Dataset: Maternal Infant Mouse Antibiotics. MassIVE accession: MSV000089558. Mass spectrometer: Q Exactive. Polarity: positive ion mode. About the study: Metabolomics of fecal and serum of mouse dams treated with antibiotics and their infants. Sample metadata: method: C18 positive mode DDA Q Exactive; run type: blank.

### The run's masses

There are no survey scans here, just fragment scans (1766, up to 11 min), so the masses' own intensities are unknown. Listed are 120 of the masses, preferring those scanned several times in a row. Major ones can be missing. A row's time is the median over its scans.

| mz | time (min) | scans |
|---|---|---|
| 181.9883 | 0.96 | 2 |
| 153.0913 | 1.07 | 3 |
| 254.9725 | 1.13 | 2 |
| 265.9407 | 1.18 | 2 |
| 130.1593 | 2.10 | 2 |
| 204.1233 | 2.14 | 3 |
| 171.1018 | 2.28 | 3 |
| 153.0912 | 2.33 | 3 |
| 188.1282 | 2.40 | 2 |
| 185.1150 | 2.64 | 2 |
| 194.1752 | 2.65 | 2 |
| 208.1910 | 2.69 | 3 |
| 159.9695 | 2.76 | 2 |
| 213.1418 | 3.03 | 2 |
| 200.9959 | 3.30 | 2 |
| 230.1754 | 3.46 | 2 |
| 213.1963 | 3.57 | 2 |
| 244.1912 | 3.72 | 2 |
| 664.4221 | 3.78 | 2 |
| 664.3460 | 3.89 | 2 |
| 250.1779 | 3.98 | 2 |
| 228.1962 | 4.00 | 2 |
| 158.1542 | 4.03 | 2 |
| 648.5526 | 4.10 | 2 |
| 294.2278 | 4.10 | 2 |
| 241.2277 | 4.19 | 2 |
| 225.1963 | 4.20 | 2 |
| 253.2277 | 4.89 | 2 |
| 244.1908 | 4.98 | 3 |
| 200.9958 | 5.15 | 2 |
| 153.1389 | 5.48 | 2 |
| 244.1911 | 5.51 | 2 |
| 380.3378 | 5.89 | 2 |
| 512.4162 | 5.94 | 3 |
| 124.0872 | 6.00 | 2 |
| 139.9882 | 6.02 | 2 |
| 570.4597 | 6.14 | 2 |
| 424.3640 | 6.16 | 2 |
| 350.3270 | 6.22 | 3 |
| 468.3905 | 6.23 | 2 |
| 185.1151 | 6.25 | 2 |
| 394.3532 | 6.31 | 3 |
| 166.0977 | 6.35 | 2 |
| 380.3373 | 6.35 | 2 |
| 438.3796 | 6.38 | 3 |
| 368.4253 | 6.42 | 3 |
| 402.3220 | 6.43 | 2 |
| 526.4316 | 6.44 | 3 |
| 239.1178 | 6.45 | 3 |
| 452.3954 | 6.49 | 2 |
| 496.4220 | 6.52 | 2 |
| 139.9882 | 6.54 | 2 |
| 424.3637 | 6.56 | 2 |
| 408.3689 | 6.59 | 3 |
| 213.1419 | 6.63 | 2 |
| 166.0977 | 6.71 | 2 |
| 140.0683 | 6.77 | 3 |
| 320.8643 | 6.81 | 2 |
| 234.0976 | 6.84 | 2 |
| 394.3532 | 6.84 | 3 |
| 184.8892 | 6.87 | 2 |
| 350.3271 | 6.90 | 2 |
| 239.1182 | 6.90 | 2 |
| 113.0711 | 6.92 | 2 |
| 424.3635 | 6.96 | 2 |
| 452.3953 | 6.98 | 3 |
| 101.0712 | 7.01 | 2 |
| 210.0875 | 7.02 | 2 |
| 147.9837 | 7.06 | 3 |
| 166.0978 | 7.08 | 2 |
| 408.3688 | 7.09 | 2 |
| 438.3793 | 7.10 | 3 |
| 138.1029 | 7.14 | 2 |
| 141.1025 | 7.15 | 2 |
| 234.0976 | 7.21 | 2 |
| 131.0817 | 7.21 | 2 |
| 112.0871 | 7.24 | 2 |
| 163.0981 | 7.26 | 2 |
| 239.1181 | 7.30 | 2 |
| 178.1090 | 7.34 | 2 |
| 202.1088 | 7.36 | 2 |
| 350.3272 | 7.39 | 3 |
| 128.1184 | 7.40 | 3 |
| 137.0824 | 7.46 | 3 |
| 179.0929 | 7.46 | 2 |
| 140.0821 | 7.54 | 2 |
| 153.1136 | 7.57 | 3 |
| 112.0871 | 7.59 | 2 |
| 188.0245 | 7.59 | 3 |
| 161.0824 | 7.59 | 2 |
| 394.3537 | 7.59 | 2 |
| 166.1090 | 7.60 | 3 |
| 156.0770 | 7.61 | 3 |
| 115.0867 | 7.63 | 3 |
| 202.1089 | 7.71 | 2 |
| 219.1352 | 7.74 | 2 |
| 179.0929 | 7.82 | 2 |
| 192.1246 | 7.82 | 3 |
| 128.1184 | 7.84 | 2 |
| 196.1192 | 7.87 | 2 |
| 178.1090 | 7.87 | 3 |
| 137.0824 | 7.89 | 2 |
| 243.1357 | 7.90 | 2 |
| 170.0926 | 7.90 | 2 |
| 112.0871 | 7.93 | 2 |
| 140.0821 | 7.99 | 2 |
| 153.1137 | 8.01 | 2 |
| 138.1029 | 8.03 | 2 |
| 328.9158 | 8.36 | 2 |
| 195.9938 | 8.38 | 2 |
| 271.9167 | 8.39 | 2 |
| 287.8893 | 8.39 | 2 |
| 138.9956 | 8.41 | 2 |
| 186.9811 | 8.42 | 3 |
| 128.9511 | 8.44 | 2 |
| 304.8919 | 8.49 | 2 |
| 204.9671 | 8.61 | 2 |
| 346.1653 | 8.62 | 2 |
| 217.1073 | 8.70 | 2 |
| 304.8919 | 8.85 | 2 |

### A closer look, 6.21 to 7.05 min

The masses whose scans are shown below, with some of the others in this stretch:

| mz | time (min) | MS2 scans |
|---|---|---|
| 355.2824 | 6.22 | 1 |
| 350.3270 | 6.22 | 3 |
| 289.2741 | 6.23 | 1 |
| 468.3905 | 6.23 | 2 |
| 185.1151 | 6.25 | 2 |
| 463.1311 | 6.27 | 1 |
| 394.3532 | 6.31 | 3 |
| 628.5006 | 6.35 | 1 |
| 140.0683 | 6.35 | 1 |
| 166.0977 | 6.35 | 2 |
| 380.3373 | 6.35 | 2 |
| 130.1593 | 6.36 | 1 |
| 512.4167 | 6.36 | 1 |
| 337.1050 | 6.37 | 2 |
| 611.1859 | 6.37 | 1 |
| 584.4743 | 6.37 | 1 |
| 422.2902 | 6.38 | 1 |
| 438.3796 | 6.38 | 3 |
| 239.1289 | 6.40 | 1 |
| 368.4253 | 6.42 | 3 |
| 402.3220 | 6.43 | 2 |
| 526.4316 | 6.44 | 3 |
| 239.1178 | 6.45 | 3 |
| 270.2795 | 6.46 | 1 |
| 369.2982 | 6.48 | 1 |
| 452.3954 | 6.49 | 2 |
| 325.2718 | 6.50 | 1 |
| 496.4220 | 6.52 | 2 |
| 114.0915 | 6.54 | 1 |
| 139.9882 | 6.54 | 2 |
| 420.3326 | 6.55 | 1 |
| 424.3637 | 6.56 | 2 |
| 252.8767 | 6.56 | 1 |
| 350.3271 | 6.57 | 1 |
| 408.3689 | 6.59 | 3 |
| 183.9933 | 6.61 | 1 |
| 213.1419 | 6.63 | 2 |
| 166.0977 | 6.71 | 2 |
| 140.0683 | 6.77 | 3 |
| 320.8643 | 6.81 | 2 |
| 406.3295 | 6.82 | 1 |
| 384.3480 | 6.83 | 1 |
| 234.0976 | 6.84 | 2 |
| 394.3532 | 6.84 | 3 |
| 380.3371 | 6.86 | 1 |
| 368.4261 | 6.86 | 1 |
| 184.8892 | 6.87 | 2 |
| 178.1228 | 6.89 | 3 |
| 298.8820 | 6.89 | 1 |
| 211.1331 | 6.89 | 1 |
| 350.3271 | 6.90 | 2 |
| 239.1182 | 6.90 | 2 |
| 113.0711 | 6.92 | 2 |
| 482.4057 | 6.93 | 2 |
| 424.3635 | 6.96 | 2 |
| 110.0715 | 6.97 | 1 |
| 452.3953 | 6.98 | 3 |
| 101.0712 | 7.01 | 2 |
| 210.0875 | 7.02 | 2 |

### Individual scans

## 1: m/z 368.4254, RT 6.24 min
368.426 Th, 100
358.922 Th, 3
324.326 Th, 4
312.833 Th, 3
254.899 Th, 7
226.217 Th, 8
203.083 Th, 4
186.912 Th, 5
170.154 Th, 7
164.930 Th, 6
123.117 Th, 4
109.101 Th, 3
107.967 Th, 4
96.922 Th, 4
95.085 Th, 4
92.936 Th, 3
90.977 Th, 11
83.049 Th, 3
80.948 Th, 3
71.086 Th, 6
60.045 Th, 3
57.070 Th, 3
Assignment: Ion formula probably C25H54N+. This scan alone may not settle the call.

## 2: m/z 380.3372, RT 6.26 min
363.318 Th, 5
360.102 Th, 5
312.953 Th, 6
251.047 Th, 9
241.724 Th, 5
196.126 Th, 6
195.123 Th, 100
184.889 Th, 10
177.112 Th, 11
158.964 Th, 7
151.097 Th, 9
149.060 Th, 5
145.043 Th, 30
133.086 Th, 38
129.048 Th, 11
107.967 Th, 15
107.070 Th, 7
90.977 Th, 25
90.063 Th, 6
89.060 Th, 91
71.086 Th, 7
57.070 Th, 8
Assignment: [M+NH4]+ of C20H42O5; a weak lead is 3,6,9,12-Tetraoxatetracosan-1-ol, CCCCCCCCCCCCOCCOCCOCCOCCO or something close to it. Confidence 0.66. Class: Organooxygen compounds.
Assigned peaks: 57.070 C4H9+ | 71.086 C5H11+ | 107.070 C4H11O3+ | 151.097 C6H15O4+ | 195.123 C8H19O5+

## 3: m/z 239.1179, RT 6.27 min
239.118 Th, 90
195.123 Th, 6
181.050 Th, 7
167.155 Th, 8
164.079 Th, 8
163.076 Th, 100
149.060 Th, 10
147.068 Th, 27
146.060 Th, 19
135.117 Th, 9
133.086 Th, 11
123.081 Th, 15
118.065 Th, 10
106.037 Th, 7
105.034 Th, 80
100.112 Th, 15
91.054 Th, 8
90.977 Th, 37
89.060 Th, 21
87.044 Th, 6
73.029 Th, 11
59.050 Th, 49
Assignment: Ion formula probably C15H15N2O+. The call may need more than this one scan. Confidence 0.80.
Assigned peaks: 59.050 C3H7O+ | 91.054 C7H7+ | 105.034 C7H5O+ | 118.065 C8H8N+ | 123.081 C8H11O+ | 146.060 C9H8NO+ (loss of C6H7N) | 147.068 C9H9NO+• | 239.118 C15H15N2O+ precursor

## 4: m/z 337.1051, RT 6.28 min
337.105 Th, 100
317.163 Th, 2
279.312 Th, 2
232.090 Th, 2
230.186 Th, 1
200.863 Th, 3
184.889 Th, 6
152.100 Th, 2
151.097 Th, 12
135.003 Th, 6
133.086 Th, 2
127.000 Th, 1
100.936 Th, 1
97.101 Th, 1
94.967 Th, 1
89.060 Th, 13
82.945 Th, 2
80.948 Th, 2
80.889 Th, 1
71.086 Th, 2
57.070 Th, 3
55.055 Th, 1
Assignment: Ion formula probably C18H18NaO5+. This scan alone may not settle the call.

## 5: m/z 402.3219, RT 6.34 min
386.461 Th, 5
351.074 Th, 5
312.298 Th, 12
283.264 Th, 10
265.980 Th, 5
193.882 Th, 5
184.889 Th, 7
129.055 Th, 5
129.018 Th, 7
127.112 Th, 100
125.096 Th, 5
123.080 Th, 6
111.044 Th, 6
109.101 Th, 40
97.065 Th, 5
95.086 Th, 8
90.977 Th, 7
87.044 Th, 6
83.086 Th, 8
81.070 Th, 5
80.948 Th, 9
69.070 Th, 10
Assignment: Ion formula C22H44NO5+; adduct and structure open. Confidence 1.00.
Assigned peaks: 69.070 C5H9+ | 81.070 C6H9+ | 83.086 C6H11+ | 87.044 C4H7O2+ | 95.086 C7H11+ | 97.065 C6H9O+ | 109.101 C8H13+ | 111.044 C6H7O2+ | 123.080 C8H11O+ | 125.096 C8H13O+ | 127.112 C8H15O+ | 129.018 C5H5O4+ | 129.055 C6H9O3+ | 283.264 C18H35O2+

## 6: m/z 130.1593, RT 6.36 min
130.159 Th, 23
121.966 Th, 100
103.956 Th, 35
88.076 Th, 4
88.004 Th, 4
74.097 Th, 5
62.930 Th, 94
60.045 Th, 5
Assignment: Ion formula probably C8H20N+. Some main peaks are unassigned, so the spectrum may be mixed.

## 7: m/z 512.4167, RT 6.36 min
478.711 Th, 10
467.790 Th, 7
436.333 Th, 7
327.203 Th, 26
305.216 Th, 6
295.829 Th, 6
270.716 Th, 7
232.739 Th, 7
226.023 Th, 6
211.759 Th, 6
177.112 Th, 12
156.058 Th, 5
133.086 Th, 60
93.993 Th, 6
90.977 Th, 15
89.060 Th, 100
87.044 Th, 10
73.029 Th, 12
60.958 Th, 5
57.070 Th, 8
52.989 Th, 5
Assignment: C26H58NO8+; most likely C26H54O8 as [M+NH4]+. No structure assigned. Confidence 0.91. Class: Organooxygen compounds.
Assigned peaks: 57.070 C4H9+ | 73.029 C3H5O2+ | 87.044 C4H7O2+ | 89.060 C4H9O2+ | 133.086 C6H13O3+ | 177.112 C8H17O4+ | 327.203 C14H31O8+

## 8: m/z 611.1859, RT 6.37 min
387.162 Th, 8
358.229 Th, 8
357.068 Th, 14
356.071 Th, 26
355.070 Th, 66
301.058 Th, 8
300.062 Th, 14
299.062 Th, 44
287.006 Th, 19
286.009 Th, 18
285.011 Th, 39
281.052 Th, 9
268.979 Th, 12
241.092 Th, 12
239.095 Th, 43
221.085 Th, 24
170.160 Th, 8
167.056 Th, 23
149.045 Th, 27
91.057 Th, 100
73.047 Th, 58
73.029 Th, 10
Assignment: Reads as siloxane background ion. Confidence 0.95.

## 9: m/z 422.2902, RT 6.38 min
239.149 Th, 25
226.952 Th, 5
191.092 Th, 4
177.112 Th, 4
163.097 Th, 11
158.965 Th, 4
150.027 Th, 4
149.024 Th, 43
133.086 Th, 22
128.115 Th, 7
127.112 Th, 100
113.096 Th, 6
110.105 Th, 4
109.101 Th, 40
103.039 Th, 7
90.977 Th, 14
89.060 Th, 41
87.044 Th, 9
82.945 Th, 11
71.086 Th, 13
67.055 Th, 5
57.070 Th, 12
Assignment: Ion formula C24H40NO5+; adduct and structure open. Confidence 0.94.
Assigned peaks: 57.070 C4H9+ | 67.055 C5H7+ | 71.086 C5H11+ | 87.044 C4H7O2+ | 103.039 C4H7O3+ | 109.101 C8H13+ | 113.096 C7H13O+ | 127.112 C8H15O+ | 149.024 C8H5O3+ | 163.097 C7H15O4+ | 191.092 C8H15O5+
Candidates for C24H36O5 [M+NH4]+, with the chance of each: CCCCC(CC)COC(=O)c1ccccc1C(=O)OCC(CC)CCC(C)=O (in silico) (0.11) | other (0.89)

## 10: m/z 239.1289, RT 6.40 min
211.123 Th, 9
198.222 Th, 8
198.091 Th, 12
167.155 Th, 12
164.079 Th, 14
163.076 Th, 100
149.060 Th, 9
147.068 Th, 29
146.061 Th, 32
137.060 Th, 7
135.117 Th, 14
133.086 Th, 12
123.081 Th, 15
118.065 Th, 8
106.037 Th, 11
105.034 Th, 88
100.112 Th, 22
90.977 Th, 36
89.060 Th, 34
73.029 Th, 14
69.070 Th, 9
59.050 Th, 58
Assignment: C13H19O4+; most likely C13H18O4 as [M+H]+. No structure assigned. Confidence 0.89. Class: Benzene and substituted derivatives.
Assigned peaks: 59.050 C3H7O+ | 69.070 C5H9+ | 73.029 C3H5O2+ | 89.060 C4H9O2+ | 105.034 C7H5O+ | 123.081 C8H11O+ | 133.086 C6H13O3+ | 135.117 C10H15+ | 137.060 C8H9O2+ | 149.060 C9H9O2+ (loss of C4H10O2) | 163.076 C10H11O2+ (loss of C3H8O2)

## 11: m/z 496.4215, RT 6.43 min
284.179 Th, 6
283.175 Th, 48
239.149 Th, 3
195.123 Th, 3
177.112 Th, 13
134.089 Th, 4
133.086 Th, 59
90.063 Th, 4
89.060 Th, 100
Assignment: C26H58NO7+; most likely C26H54O7 as [M+NH4]+. No structure assigned. Confidence 0.92. Class: Organooxygen compounds.
Assigned peaks: 283.175 C12H27O7+

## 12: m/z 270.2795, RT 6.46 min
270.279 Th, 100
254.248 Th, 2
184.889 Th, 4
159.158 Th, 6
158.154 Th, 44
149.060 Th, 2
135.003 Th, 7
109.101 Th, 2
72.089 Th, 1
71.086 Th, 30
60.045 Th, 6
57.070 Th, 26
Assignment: C17H36NO+; most likely C17H35NO as [M+H]+. No structure assigned. Confidence 0.94.
Assigned peaks: 57.070 C4H9+ | 60.045 C2H6NO+ | 71.086 C5H11+ | 158.154 C9H20NO+ | 270.279 C17H36NO+ precursor
Candidates for C17H35NO [M+H]+, with the chance of each: N,N-bis(2-ethylhexyl)formamide, CCCCC(CC)CN(C=O)CC(CC)CCCC (0.28) | N,N-dioctylformamide, CCCCCCCCN(C=O)CCCCCCCC (0.06) | N-octylnonanamide, CCCCCCCCNC(=O)CCCCCCCC (0.04) | other (0.62)

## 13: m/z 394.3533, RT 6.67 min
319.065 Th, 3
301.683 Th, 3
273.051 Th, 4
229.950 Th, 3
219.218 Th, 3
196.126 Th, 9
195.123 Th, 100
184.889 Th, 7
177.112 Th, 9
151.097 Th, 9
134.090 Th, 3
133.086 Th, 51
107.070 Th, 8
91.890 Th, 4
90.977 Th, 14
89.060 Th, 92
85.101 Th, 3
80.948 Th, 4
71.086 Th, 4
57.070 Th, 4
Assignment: C21H48NO5+; most likely C21H44O5 as [M+NH4]+. No structure assigned. Confidence 0.97. Class: Organooxygen compounds.
Assigned peaks: 57.070 C4H9+ | 107.070 C4H11O3+ | 151.097 C6H15O4+ | 195.123 C8H19O5+
Candidates for C21H44O5 [M+NH4]+, with the chance of each: 2-[2-[2-(2-tridecoxyethoxy)ethoxy]ethoxy]ethanol, CCCCCCCCCCCCCOCCOCCOCCOCCO (0.13) | 2-[2-[2-(2-tridecan-7-yloxyethoxy)ethoxy]ethoxy]ethanol, CCCCCCC(CCCCCC)OCCOCCOCCOCCO (0.06) | CCCCCCCCCCCC(C)OCCOCCOCCOCCO (in silico) (0.04) | other (0.77)

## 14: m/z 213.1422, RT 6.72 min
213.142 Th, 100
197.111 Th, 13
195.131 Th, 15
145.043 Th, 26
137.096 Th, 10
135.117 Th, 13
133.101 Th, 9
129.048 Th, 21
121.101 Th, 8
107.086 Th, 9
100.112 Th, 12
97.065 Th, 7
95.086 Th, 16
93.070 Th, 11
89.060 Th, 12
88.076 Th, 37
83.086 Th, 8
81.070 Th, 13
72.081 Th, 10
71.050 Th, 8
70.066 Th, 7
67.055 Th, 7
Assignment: Neutral losses: H2O to 195.131. By mass alone: 135.117 C10H15+, 121.101 C9H13+, 107.086 C8H11+, 100.112 C6H14N+, 95.086 C7H11+, 93.070 C7H9+, 83.086 C6H11+, 81.070 C6H9+, 72.081 C4H10N+, 70.066 C4H8N+, 67.055 C5H7+. Commonly read as 70.066 (proline immonium), though other structures fit. No confident formula. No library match.

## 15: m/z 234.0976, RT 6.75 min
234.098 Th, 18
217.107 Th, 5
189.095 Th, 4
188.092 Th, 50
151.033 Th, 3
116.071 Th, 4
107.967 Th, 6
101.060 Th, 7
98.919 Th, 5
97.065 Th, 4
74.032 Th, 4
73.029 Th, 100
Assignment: Ion formula C9H16NO6+; adduct and structure open. Confidence 0.99. Class: Carboxylic acids and derivatives.
Assigned peaks: 73.029 C3H5O2+ | 101.060 C5H9O2+ | 116.071 C5H10NO2+ | 188.092 C8H14NO4+ (loss of CH2O2) | 234.098 C9H16NO6+ precursor
Candidates for C9H15NO6 [M+H]+, with the chance of each: 2-[bis(2-formyloxyethyl)amino]ethyl formate, O=COCCN(CCOC=O)CCOC=O (0.42) | 3-[bis(2-formyloxyethyl)amino]propanoic acid, O=COCCN(CCOC=O)CCC(=O)O (0.05) | 3-[bis(2-carboxyethyl)amino]propanoic acid, O=C(O)CCN(CCC(=O)O)CCC(=O)O (0.04) | other (0.49)

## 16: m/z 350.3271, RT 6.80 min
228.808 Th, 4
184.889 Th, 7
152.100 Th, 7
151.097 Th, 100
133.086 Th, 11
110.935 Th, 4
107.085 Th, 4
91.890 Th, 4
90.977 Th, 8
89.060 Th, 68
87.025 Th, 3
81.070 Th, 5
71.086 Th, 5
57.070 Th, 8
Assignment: C19H44NO4+; most likely C19H40O4 as [M+NH4]+. No structure assigned. Confidence 0.93. Class: Organooxygen compounds.
Assigned peaks: 57.070 C4H9+ | 71.086 C5H11+ | 81.070 C6H9+ | 151.097 C6H15O4+
Candidates for C19H40O4 [M+NH4]+, with the chance of each: 2-[2-(2-tridecoxyethoxy)ethoxy]ethanol, CCCCCCCCCCCCCOCCOCCOCCO (0.50) | 2-[2-(2-tridecan-2-yloxyethoxy)ethoxy]ethanol, CCCCCCCCCCCC(C)OCCOCCOCCO (0.09) | other (0.41)

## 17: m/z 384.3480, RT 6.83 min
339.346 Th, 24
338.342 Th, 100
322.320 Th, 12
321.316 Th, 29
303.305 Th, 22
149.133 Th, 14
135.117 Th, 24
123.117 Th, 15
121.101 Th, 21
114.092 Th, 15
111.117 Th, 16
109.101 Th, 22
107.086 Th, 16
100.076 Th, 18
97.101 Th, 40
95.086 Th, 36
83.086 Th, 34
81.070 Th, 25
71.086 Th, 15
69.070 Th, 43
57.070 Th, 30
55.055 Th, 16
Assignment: C23H46NO3+; most likely C23H45NO3 as [M+H]+. No structure assigned. Confidence 0.98.
Assigned peaks: 55.055 C4H7+ | 57.070 C4H9+ | 69.070 C5H9+ | 71.086 C5H11+ | 81.070 C6H9+ | 83.086 C6H11+ | 95.086 C7H11+ | 97.101 C7H13+ | 100.076 C5H10NO+ | 107.086 C8H11+ | 109.101 C8H13+ | 111.117 C8H15+ | 114.092 C6H12NO+ | 121.101 C9H13+ | 123.117 C9H15+ | 135.117 C10H15+ | 149.133 C11H17+ | 303.305 C22H39+ | 321.316 C22H41O+ (loss of CH5NO2) | 338.342 C22H44NO+ (loss of CH2O2)

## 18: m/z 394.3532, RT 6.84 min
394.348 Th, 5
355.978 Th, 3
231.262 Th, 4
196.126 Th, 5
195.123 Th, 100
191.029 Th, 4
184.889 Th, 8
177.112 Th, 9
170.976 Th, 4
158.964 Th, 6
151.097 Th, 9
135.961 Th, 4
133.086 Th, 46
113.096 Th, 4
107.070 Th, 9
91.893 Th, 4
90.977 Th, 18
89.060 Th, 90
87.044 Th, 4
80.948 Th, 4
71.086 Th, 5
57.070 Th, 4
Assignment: C21H48NO5+; most likely C21H44O5 as [M+NH4]+. No structure assigned. Confidence 0.96. Class: Organooxygen compounds.
Assigned peaks: 71.086 C5H11+ | 107.070 C4H11O3+ | 151.097 C6H15O4+ | 195.123 C8H19O5+
Candidates for C21H44O5 [M+NH4]+, with the chance of each: 2-[2-[2-(2-tridecoxyethoxy)ethoxy]ethoxy]ethanol, CCCCCCCCCCCCCOCCOCCOCCOCCO (0.13) | 2-[2-[2-(2-tridecan-7-yloxyethoxy)ethoxy]ethoxy]ethanol, CCCCCCC(CCCCCC)OCCOCCOCCOCCO (0.06) | CCCCCCCCCCCC(C)OCCOCCOCCOCCO (in silico) (0.04) | other (0.77)

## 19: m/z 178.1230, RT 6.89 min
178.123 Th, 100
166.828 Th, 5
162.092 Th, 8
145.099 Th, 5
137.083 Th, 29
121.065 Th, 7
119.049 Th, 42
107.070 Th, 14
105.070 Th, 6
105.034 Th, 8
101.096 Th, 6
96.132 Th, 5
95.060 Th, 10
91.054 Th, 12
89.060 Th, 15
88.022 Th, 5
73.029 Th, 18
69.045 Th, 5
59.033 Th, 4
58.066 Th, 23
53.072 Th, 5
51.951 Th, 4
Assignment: C11H16NO+; most likely C11H15NO as [M+H]+. No structure assigned. Confidence 0.97.
Assigned peaks: 58.066 C3H8N+ | 91.054 C7H7+ (loss of C4H9NO) | 101.096 C6H13O+ (loss of C5H3N) | 105.034 C7H5O+ (loss of C4H11N) | 105.070 C8H9+ (loss of C3H7NO) | 119.049 C8H7O+ (loss of C3H9N) | 121.065 C8H9O+ (loss of C3H7N) | 137.083 C8H11NO+• | 162.092 C10H12NO+ (loss of CH4) | 178.123 C11H16NO+ precursor

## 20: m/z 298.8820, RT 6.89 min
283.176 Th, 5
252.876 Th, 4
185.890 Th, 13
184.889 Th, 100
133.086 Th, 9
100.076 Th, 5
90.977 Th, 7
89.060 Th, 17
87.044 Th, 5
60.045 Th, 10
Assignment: Reads as inorganic or metal-containing ion. Confidence 0.80.

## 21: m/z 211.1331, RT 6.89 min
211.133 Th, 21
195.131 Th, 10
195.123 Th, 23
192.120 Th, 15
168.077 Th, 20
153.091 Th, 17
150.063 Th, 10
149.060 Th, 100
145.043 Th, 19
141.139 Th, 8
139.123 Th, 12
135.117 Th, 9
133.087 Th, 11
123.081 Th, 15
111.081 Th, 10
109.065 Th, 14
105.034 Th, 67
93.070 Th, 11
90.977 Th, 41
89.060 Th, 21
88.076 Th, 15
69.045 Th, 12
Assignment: Ion formula C12H19O3+; adduct and structure open. Confidence 0.94.
Assigned peaks: 93.070 C7H9+ | 105.034 C7H5O+ | 109.065 C7H9O+ | 111.081 C7H11O+ | 123.081 C8H11O+ (loss of C4H8O2) | 135.117 C10H15+ (loss of C2H4O3) | 149.060 C9H9O2+ | 153.091 C9H13O2+ (loss of C3H6O) | 211.133 C12H19O3+ precursor
Candidates for C12H18O3 [M+H]+, with the chance of each: C=CCC1C=CC2OC(C)(C)OCC2O1 (0.10) | Hexamethylcyclohexane-1,3,5-trione, CC1(C)C(=O)C(C)(C)C(=O)C(C)(C)C1=O (0.05) | other (0.85)

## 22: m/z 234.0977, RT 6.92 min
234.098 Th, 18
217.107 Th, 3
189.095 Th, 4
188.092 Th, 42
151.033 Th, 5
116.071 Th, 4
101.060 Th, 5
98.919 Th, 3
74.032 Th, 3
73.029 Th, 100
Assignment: Ion formula C9H16NO6+; adduct and structure open. Confidence 0.99. Class: Carboxylic acids and derivatives.
Assigned peaks: 73.029 C3H5O2+ | 101.060 C5H9O2+ | 188.092 C8H14NO4+ (loss of CH2O2) | 234.098 C9H16NO6+ precursor
Candidates for C9H15NO6 [M+H]+, with the chance of each: 2-[bis(2-formyloxyethyl)amino]ethyl formate, O=COCCN(CCOC=O)CCOC=O (0.42) | 3-[bis(2-formyloxyethyl)amino]propanoic acid, O=COCCN(CCOC=O)CCC(=O)O (0.05) | 3-[bis(2-carboxyethyl)amino]propanoic acid, O=C(O)CCN(CCC(=O)O)CCC(=O)O (0.04) | other (0.49)

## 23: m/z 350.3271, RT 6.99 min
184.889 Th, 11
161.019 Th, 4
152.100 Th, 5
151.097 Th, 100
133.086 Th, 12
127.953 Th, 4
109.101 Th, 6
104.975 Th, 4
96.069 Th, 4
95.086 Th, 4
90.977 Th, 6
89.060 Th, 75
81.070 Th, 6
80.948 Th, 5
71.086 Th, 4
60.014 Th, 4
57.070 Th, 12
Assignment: C19H44NO4+; most likely C19H40O4 as [M+NH4]+. No structure assigned. Confidence 0.93. Class: Organooxygen compounds.
Assigned peaks: 57.070 C4H9+ | 81.070 C6H9+ | 95.086 C7H11+ | 109.101 C8H13+ | 151.097 C6H15O4+
Candidates for C19H40O4 [M+NH4]+, with the chance of each: 2-[2-(2-tridecoxyethoxy)ethoxy]ethanol, CCCCCCCCCCCCCOCCOCCOCCO (0.50) | 2-[2-(2-tridecan-2-yloxyethoxy)ethoxy]ethanol, CCCCCCCCCCCC(C)OCCOCCOCCO (0.09) | other (0.41)

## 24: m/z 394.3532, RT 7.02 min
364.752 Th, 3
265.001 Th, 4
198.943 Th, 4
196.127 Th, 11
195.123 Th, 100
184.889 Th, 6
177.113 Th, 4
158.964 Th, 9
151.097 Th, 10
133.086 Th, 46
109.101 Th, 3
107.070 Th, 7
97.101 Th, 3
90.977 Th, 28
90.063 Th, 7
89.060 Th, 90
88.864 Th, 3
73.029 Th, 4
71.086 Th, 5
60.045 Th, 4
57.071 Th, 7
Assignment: C21H48NO5+; most likely C21H44O5 as [M+NH4]+. No structure assigned. Confidence 0.96. Class: Organooxygen compounds.
Assigned peaks: 57.071 C4H9+ | 71.086 C5H11+ | 107.070 C4H11O3+ | 151.097 C6H15O4+ | 195.123 C8H19O5+
Candidates for C21H44O5 [M+NH4]+, with the chance of each: 2-[2-[2-(2-tridecoxyethoxy)ethoxy]ethoxy]ethanol, CCCCCCCCCCCCCOCCOCCOCCOCCO (0.13) | 2-[2-[2-(2-tridecan-7-yloxyethoxy)ethoxy]ethoxy]ethanol, CCCCCCC(CCCCCC)OCCOCCOCCOCCO (0.06) | CCCCCCCCCCCC(C)OCCOCCOCCOCCO (in silico) (0.04) | other (0.77)

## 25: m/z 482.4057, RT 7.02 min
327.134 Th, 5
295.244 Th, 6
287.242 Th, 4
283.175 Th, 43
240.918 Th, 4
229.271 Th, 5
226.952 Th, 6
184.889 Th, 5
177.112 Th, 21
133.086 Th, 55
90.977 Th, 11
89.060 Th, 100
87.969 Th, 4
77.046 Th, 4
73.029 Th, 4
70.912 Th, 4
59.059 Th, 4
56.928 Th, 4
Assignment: C25H56NO7+; most likely C25H52O7 as [M+NH4]+. No structure assigned. Confidence 0.90. Class: Organooxygen compounds.
Assigned peaks: 73.029 C3H5O2+ | 283.175 C12H27O7+
Candidates for C25H52O7 [M+NH4]+, with the chance of each: CCCCCCCCCCCCCOCCOCCOCCOCCOCCOCCO (0.28) | CCCCCCCCCCCC(C)OCCOCCOCCOCCOCCOCCO (in silico) (0.06) | other (0.66)

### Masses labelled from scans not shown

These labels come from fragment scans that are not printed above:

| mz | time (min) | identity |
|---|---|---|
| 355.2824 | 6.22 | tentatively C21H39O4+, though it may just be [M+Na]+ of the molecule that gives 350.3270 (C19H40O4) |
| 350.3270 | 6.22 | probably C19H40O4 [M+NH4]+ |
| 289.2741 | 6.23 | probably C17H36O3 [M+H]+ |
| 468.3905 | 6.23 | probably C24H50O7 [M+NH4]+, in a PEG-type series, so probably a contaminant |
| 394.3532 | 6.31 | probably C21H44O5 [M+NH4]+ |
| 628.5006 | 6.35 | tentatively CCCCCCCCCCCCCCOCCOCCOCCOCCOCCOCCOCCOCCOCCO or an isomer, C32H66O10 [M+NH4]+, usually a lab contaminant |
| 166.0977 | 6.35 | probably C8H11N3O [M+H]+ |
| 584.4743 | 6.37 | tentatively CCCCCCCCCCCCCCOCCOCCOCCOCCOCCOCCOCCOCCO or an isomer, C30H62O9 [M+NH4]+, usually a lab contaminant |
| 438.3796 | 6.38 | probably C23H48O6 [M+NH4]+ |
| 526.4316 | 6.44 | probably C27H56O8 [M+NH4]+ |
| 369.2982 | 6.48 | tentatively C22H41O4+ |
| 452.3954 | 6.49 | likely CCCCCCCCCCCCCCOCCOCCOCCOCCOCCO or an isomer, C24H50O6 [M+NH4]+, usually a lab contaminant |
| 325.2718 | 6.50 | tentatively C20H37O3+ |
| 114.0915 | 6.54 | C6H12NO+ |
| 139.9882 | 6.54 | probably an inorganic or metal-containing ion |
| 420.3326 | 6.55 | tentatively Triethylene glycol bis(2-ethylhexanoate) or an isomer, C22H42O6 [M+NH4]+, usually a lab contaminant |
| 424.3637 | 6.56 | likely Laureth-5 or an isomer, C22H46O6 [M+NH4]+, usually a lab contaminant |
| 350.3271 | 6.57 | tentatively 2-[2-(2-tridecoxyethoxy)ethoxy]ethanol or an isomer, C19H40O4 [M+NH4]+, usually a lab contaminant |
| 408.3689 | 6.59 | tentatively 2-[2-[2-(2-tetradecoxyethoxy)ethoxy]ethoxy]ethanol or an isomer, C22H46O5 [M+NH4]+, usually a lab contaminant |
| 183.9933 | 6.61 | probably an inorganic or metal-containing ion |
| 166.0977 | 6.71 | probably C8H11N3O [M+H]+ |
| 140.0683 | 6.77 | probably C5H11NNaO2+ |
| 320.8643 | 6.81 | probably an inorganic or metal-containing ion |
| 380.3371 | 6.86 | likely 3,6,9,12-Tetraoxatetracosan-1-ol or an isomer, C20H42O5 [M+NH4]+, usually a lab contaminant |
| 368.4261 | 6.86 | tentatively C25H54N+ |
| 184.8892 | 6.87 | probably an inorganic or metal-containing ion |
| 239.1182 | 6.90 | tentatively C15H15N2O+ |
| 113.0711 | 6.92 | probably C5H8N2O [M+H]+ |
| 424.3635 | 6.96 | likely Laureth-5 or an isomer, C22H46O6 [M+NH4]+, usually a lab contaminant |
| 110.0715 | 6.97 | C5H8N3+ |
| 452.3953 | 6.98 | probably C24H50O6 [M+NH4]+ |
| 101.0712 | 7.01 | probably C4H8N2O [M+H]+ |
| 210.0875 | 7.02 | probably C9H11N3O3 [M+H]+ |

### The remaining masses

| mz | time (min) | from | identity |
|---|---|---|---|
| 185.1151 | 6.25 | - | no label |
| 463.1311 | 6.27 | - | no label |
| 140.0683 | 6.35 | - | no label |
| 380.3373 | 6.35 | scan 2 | tentatively 3,6,9,12-Tetraoxatetracosan-1-ol or an isomer, C20H42O5 [M+NH4]+, usually a lab contaminant |
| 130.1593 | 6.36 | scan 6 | tentatively C8H20N+ (the spectrum may be mixed) |
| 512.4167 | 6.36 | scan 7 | probably C26H54O8 [M+NH4]+, in a PEG-type series, so probably a contaminant |
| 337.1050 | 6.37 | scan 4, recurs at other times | tentatively C18H18NaO5+ (perhaps background, or a peak's tail) |
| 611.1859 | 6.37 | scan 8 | probably a siloxane background ion |
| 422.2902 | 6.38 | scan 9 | C24H40NO5+ |
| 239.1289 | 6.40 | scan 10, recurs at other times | probably C13H18O4 [M+H]+ (perhaps background, or a peak's tail) |
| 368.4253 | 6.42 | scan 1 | tentatively C25H54N+ |
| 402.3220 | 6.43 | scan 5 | C22H44NO5+ |
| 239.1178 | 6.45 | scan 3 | tentatively C15H15N2O+ |
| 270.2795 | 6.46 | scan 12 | probably C17H35NO [M+H]+ |
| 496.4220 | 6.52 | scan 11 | probably C26H54O7 [M+NH4]+, in a PEG-type series, so probably a contaminant |
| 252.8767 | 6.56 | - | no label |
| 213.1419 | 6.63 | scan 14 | no label |
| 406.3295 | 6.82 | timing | probably [M+Na]+ of the molecule that gives 384.3480 (C23H45NO3) |
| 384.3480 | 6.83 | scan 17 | probably C23H45NO3 [M+H]+ |
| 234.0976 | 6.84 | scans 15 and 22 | C9H16NO6+ |
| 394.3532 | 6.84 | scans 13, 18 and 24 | probably C21H44O5 [M+NH4]+ |
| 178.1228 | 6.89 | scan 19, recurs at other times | probably C11H15NO [M+H]+ (perhaps background, or a peak's tail) |
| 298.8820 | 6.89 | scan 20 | probably an inorganic or metal-containing ion |
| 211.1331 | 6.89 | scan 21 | C12H19O3+ |
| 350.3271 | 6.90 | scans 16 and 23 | probably C19H40O4 [M+NH4]+ |
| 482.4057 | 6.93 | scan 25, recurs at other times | probably C25H52O7 [M+NH4]+ (perhaps background, or a peak's tail) |

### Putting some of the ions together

- At 6.83 min, 2 masses probably come from one molecule, C23H45NO3: 384.3480 [M+H]+ and 406.3295 [M+Na]+.